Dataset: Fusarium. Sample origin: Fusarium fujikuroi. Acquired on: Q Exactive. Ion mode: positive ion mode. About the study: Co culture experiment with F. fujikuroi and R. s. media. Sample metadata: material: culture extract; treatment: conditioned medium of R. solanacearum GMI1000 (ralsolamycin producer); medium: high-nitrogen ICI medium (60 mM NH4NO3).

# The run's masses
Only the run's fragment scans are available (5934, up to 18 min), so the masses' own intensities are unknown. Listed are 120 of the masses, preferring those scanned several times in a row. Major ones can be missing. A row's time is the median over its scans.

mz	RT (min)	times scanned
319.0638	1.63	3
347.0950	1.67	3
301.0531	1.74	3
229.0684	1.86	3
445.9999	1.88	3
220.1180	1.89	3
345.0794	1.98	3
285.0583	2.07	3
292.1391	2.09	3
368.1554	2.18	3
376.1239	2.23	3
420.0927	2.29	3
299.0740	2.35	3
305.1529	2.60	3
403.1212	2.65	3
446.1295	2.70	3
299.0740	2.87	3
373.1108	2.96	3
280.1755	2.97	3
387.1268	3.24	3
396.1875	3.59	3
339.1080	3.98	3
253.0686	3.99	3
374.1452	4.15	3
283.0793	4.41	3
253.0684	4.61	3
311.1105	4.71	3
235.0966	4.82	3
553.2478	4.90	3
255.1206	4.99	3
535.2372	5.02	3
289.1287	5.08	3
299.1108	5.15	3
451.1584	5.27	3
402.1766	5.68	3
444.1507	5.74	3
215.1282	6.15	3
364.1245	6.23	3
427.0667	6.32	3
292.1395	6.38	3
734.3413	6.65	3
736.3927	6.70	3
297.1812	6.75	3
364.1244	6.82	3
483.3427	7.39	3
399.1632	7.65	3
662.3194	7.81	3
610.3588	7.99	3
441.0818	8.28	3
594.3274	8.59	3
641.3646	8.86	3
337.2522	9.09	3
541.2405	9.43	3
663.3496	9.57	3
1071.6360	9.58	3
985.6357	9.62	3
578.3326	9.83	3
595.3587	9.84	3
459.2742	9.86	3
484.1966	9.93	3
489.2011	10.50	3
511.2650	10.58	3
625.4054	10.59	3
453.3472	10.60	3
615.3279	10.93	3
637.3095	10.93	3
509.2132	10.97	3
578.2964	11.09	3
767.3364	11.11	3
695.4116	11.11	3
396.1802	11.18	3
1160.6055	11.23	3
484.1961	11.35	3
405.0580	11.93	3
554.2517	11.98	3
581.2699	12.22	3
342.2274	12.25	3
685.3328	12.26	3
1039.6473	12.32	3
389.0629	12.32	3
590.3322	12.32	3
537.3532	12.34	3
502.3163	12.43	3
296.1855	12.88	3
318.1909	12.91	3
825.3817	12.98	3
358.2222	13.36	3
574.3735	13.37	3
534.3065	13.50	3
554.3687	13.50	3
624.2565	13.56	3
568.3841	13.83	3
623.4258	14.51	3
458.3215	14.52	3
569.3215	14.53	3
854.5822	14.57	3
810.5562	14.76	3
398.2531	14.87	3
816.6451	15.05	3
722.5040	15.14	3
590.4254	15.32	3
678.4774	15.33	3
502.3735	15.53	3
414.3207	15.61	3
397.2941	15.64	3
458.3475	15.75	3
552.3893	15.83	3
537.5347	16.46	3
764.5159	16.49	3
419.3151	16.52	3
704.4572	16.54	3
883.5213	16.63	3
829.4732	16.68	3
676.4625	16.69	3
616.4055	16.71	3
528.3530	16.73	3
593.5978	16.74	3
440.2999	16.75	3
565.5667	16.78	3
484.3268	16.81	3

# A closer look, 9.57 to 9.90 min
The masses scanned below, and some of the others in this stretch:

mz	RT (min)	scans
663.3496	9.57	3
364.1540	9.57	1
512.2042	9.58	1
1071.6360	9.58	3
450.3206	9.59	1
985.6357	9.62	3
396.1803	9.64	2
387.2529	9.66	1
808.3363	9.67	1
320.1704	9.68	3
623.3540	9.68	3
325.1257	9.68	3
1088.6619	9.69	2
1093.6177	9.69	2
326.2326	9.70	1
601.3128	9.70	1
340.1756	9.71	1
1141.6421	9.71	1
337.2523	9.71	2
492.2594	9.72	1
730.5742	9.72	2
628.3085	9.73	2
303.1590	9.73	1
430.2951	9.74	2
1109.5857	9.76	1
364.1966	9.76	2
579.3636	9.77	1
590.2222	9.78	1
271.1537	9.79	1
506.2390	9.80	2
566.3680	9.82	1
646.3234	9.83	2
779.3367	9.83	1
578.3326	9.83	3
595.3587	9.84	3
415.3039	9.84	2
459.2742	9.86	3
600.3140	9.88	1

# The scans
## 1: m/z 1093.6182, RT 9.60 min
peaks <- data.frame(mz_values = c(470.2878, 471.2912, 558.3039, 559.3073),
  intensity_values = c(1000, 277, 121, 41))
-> Tentative composition C58H90N2NaO16+.

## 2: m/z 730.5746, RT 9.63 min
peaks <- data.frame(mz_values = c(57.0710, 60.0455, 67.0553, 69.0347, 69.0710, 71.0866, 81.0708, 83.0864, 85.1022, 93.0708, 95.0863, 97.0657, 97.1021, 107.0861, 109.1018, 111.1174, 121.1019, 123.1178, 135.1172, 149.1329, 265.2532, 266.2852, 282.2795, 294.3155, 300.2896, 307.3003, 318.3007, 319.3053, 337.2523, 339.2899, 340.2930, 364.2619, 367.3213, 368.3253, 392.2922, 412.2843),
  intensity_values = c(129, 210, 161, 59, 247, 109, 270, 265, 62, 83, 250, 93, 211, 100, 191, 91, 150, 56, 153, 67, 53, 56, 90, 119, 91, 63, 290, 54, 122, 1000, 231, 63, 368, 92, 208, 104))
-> Ion formula C41H81NO7P+; adduct and structure open.
Peaks: m/z 57.0710 C4H9+; m/z 60.0455 C2H6NO+; m/z 67.0553 C5H7+; m/z 69.0710 C5H9+; m/z 71.0866 C5H11+; m/z 81.0708 C6H9+; m/z 83.0864 C6H11+; m/z 85.1022 C6H13+; m/z 93.0708 C7H9+; m/z 95.0863 C7H11+; m/z 97.0657 C6H9O+; m/z 97.1021 C7H13+; m/z 107.0861 C8H11+; m/z 109.1018 C8H13+; m/z 111.1174 C8H15+; m/z 121.1019 C9H13+; m/z 123.1178 C9H15+; m/z 135.1172 C10H15+; m/z 149.1329 C11H17+; m/z 265.2532 C18H33O+; m/z 266.2852 C18H36N+; m/z 282.2795 C18H36NO+; m/z 294.3155 C20H40N+; m/z 300.2896 C18H38NO2+; m/z 307.3003 C21H39O+; m/z 318.3007 C18H40NO3+; m/z 339.2899 C21H39O3+; m/z 364.2619 C18H39NO4P+; m/z 367.3213 C23H43O3+; m/z 392.2922 C20H43NO4P+; m/z 412.2843 C19H43NO6P+

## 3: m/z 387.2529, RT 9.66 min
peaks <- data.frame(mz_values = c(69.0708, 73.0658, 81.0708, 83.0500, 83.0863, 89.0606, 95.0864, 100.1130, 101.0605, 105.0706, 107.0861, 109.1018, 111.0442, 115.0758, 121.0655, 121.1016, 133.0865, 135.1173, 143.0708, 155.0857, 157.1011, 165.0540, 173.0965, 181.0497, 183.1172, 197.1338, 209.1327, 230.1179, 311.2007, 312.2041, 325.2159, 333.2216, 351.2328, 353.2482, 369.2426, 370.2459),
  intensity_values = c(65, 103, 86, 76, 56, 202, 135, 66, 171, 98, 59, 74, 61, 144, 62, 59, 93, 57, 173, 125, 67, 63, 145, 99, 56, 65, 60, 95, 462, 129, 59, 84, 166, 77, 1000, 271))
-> Ion formula C24H35O4+; adduct and structure open.
Peaks: m/z 69.0708 C5H9+; m/z 73.0658 C4H9O+; m/z 81.0708 C6H9+; m/z 83.0500 C5H7O+; m/z 83.0863 C6H11+; m/z 95.0864 C7H11+; m/z 101.0605 C5H9O2+; m/z 105.0706 C8H9+; m/z 107.0861 C8H11+; m/z 109.1018 C8H13+; m/z 111.0442 C6H7O2+; m/z 115.0758 C6H11O2+; m/z 121.0655 C8H9O+; m/z 121.1016 C9H13+; m/z 135.1173 C10H15+; m/z 155.0857 C12H11+; m/z 157.1011 C12H13+; m/z 173.0965 C12H13O+; m/z 181.0497 C9H9O4+; m/z 183.1172 C14H15+; m/z 197.1338 C15H17+; m/z 209.1327 C16H17+; m/z 311.2007 C21H27O2+ (C3H8O2 lost); m/z 325.2159 C22H29O2+ (C2H6O2 lost); m/z 333.2216 C24H29O+ (3 H2O lost); m/z 351.2328 C24H31O2+ (2 H2O lost); m/z 369.2426 C24H33O3+ (H2O lost)

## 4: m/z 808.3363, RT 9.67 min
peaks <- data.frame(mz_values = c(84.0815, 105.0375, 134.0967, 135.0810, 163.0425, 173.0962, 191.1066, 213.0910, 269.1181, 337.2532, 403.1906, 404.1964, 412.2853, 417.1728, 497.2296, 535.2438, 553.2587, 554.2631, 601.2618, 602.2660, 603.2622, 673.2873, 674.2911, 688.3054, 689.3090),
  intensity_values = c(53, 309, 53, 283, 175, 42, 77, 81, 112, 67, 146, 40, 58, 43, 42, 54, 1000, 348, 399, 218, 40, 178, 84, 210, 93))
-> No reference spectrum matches. Formula: undetermined. Low-mass fragments fit 135.0810 C9H11O+, 134.0967 C9H12N+, 84.0815 C5H10N+.

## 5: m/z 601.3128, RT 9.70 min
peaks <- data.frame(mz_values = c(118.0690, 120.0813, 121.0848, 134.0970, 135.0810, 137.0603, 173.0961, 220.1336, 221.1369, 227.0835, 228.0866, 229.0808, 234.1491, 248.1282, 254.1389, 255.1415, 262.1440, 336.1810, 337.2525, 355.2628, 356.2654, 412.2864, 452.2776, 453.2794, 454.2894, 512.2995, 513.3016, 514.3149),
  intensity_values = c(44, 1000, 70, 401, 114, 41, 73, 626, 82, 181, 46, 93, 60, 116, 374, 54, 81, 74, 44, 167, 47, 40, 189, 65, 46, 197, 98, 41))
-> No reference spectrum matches. Formula: undetermined. Low-mass fragments fit 135.0810 C9H11O+, 134.0970 C9H12N+, 120.0813 C8H10N+. Possible markers: 120.0813 (phenylalanine immonium).

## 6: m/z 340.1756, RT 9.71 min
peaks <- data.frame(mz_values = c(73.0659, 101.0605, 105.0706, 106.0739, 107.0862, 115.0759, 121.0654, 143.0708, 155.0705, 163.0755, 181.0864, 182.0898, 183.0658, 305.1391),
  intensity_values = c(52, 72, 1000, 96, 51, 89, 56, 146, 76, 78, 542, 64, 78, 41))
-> Ion C17H26NO6+, likely [M+NH4]+ of C17H22O6; structure open.
Peaks: m/z 73.0659 C4H9O+; m/z 101.0605 C5H9O2+; m/z 105.0706 C8H9+; m/z 107.0862 C8H11+; m/z 115.0759 C6H11O2+; m/z 121.0654 C8H9O+; m/z 155.0705 C8H11O3+; m/z 163.0755 C10H11O2+; m/z 181.0864 C10H13O3+; m/z 183.0658 C9H11O4+; m/z 305.1391 C17H21O5+ (H2O + NH3 lost)

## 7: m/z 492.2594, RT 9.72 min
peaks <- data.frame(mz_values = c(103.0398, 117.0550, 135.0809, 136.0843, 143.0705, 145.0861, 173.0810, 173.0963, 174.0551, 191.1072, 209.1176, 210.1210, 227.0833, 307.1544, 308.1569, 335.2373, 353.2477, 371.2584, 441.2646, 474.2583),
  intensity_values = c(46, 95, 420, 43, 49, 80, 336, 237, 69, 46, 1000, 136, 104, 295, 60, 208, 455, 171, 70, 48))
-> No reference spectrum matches. Formula: undetermined. Low-mass fragments fit 135.0809 C9H11O+, 117.0550 C5H9O3+.

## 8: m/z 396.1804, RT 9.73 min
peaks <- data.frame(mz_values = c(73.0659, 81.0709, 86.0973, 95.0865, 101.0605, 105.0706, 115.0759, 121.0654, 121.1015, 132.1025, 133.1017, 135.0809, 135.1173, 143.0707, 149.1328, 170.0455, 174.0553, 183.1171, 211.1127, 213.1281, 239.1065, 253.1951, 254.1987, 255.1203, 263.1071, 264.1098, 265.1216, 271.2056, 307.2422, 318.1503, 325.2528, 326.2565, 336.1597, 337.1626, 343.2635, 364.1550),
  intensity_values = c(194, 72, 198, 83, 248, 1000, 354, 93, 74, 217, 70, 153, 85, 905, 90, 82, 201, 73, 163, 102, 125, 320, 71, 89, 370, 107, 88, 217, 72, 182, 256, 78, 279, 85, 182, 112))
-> Ion formula C23H26NO5+; adduct and structure open.
Peaks: m/z 73.0659 C4H9O+; m/z 81.0709 C6H9+; m/z 86.0973 C5H12N+; m/z 95.0865 C7H11+; m/z 101.0605 C5H9O2+; m/z 105.0706 C8H9+; m/z 115.0759 C6H11O2+; m/z 121.0654 C8H9O+; m/z 121.1015 C9H13+; m/z 132.1025 C6H14NO2+; m/z 133.1017 C10H13+; m/z 135.0809 C9H11O+; m/z 135.1173 C10H15+; m/z 149.1328 C11H17+; m/z 170.0455 C7H8NO4+; m/z 174.0553 C10H8NO2+; m/z 183.1171 C14H15+; m/z 211.1127 C15H15O+; m/z 213.1281 C15H17O+; m/z 239.1065 C16H15O2+; m/z 263.1071 C18H15O2+; m/z 318.1503 C21H20NO2+ (C2H6O3 lost); m/z 336.1597 C21H22NO3+ (C2H4O2 lost); m/z 364.1550 C22H22NO4+ (CH4O lost)

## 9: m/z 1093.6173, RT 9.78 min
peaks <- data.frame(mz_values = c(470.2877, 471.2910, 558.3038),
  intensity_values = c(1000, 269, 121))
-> Tentative composition C58H90N2NaO16+.

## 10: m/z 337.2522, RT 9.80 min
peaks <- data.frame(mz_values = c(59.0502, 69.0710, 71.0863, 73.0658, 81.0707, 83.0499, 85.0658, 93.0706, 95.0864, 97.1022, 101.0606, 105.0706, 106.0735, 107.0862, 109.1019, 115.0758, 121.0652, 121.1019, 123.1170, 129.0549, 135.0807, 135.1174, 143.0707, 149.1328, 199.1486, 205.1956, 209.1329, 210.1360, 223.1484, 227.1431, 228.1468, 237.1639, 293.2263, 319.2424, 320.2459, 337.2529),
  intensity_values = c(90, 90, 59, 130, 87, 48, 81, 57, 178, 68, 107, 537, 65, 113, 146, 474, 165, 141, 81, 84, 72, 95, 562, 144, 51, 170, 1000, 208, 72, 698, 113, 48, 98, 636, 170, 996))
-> Ion formula C24H33O+; adduct and structure open. May be an in-source fragment.
Peaks: m/z 59.0502 C3H7O+; m/z 69.0710 C5H9+; m/z 71.0863 C5H11+; m/z 73.0658 C4H9O+; m/z 81.0707 C6H9+; m/z 83.0499 C5H7O+; m/z 85.0658 C5H9O+; m/z 93.0706 C7H9+; m/z 95.0864 C7H11+; m/z 97.1022 C7H13+; m/z 105.0706 C8H9+; m/z 107.0862 C8H11+; m/z 109.1019 C8H13+; m/z 121.0652 C8H9O+; m/z 121.1019 C9H13+; m/z 123.1170 C9H15+; m/z 135.0807 C9H11O+; m/z 135.1174 C10H15+; m/z 149.1328 C11H17+; m/z 199.1486 C15H19+; m/z 205.1956 C15H25+; m/z 209.1329 C16H17+; m/z 223.1484 C17H19+; m/z 227.1431 C16H19O+; m/z 237.1639 C18H21+; m/z 293.2263 C22H29+ (C2H4O lost); m/z 319.2424 C24H31+ (H2O lost); m/z 337.2529 precursor

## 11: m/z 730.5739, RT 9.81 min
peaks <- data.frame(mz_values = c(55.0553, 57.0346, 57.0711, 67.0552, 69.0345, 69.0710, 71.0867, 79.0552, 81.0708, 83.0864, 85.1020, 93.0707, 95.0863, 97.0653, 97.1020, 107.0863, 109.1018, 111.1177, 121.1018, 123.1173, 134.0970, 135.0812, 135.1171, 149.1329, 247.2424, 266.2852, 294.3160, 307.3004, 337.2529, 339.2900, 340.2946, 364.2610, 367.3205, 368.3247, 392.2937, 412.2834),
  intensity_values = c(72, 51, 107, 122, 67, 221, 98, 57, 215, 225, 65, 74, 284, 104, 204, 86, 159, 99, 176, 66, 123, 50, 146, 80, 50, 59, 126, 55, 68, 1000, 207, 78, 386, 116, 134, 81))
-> Ion formula C41H81NO7P+; adduct and structure open. Class: Glycerophospholipids.
Peaks: m/z 55.0553 C4H7+; m/z 57.0346 C3H5O+; m/z 67.0552 C5H7+; m/z 69.0345 C4H5O+; m/z 69.0710 C5H9+; m/z 71.0867 C5H11+; m/z 79.0552 C6H7+; m/z 81.0708 C6H9+; m/z 83.0864 C6H11+; m/z 85.1020 C6H13+; m/z 93.0707 C7H9+; m/z 95.0863 C7H11+; m/z 97.0653 C6H9O+; m/z 97.1020 C7H13+; m/z 107.0863 C8H11+; m/z 109.1018 C8H13+; m/z 111.1177 C8H15+; m/z 121.1018 C9H13+; m/z 123.1173 C9H15+; m/z 134.0970 C9H12N+; m/z 135.0812 C9H11O+; m/z 135.1171 C10H15+; m/z 149.1329 C11H17+; m/z 247.2424 C18H31+; m/z 266.2852 C18H36N+; m/z 294.3160 C20H40N+; m/z 307.3004 C21H39O+; m/z 337.2529 C24H33O+; m/z 339.2900 C21H39O3+; m/z 364.2610 C18H39NO4P+; m/z 367.3205 C23H43O3+; m/z 392.2937 C20H43NO4P+; m/z 412.2834 C19H43NO6P+

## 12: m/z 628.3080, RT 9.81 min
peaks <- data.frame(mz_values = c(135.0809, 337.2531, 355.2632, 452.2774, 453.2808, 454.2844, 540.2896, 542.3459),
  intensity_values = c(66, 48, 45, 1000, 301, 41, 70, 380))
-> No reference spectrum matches. Formula: undetermined. Losses from the precursor: C6H8O6 to 452.2774. Low-mass fragments fit 135.0809 C9H11O+.

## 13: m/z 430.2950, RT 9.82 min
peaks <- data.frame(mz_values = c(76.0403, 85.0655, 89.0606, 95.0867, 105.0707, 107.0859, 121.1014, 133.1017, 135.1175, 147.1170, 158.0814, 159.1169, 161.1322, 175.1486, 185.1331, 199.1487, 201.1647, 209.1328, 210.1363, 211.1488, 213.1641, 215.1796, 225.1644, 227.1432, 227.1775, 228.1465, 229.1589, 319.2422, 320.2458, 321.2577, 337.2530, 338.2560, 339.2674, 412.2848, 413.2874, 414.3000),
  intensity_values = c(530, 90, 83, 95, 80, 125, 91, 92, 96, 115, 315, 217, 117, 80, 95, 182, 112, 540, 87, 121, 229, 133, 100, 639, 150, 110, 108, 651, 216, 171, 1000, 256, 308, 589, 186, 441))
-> Ion formula C26H40NO4+; adduct and structure open. Class: Steroids and steroid derivatives.
Peaks: m/z 76.0403 C2H6NO2+; m/z 85.0655 C5H9O+; m/z 95.0867 C7H11+; m/z 105.0707 C8H9+; m/z 107.0859 C8H11+; m/z 121.1014 C9H13+; m/z 133.1017 C10H13+; m/z 135.1175 C10H15+; m/z 147.1170 C11H15+; m/z 158.0814 C7H12NO3+; m/z 159.1169 C12H15+; m/z 161.1322 C12H17+; m/z 175.1486 C13H19+; m/z 185.1331 C14H17+; m/z 199.1487 C15H19+; m/z 201.1647 C15H21+; m/z 209.1328 C16H17+; m/z 211.1488 C16H19+; m/z 213.1641 C16H21+; m/z 215.1796 C16H23+; m/z 225.1644 C17H21+; m/z 227.1432 C16H19O+; m/z 229.1589 C16H21O+; m/z 319.2422 C24H31+; m/z 321.2577 C24H33+; m/z 337.2530 C24H33O+ (C2H7NO3 lost); m/z 412.2848 C26H38NO3+ (H2O lost)

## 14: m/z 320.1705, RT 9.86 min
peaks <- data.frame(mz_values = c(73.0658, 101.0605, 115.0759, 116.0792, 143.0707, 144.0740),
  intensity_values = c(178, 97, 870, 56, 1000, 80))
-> Ion C14H26NO7+, likely [M+NH4]+ of C14H22O7; structure open.
Peaks: m/z 73.0658 C4H9O+; m/z 101.0605 C5H9O2+; m/z 115.0759 C6H11O2+

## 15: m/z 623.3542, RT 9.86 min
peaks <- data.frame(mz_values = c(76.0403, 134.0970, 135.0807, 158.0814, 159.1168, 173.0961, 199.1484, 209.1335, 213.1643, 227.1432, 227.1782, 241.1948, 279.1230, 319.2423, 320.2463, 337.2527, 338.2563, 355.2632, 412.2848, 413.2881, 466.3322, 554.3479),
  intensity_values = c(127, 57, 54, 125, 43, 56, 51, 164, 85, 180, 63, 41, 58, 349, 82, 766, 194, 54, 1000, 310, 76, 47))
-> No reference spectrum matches. Tentative formulas, best first: C32H51N2O10+ 0.13. Low-mass fragments fit 135.0807 C9H11O+, 134.0970 C9H12N+.

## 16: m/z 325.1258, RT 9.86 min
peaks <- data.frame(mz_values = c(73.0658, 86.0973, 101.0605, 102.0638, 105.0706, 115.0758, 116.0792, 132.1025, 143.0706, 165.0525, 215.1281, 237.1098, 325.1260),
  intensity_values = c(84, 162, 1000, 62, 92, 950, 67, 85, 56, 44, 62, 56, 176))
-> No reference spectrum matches. Formula: undetermined. Low-mass fragments fit 132.1025 C6H14NO2+, 115.0758 C6H11O2+, 105.0706 C8H9+, 101.0605 C5H9O2+, 86.0973 C5H12N+. Possible markers: 86.0973 (leucine or isoleucine immonium).

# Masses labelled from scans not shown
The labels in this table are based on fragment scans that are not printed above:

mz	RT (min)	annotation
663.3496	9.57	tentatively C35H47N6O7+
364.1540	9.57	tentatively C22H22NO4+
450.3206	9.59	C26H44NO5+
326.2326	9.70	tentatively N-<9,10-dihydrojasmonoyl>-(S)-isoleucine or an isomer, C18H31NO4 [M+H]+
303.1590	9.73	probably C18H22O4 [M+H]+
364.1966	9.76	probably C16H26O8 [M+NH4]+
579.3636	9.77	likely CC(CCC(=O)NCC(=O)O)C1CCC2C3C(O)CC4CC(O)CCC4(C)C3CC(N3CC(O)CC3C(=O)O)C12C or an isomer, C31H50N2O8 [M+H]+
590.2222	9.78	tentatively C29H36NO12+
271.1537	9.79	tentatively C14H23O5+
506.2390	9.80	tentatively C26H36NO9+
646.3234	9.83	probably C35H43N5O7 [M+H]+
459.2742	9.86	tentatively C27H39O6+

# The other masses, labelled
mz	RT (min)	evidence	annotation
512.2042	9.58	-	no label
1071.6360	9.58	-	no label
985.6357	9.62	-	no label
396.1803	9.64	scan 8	C23H26NO5+
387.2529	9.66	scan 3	C24H35O4+
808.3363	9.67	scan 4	no label
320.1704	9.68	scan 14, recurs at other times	probably C14H22O7 [M+NH4]+ (perhaps background, or a peak's tail)
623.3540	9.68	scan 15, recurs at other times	no label (perhaps background, or a peak's tail)
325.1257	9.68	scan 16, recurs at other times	no label (perhaps background, or a peak's tail)
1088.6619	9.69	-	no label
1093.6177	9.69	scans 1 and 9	tentatively C58H90N2NaO16+
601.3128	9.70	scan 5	no label
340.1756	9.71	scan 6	probably C17H22O6 [M+NH4]+
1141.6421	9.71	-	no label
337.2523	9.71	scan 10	probably C24H33O+
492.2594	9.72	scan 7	no label
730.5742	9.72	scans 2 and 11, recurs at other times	C41H81NO7P+ (perhaps background, or a peak's tail)
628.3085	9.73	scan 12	no label
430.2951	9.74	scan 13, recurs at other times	C26H40NO4+ (perhaps background, or a peak's tail)
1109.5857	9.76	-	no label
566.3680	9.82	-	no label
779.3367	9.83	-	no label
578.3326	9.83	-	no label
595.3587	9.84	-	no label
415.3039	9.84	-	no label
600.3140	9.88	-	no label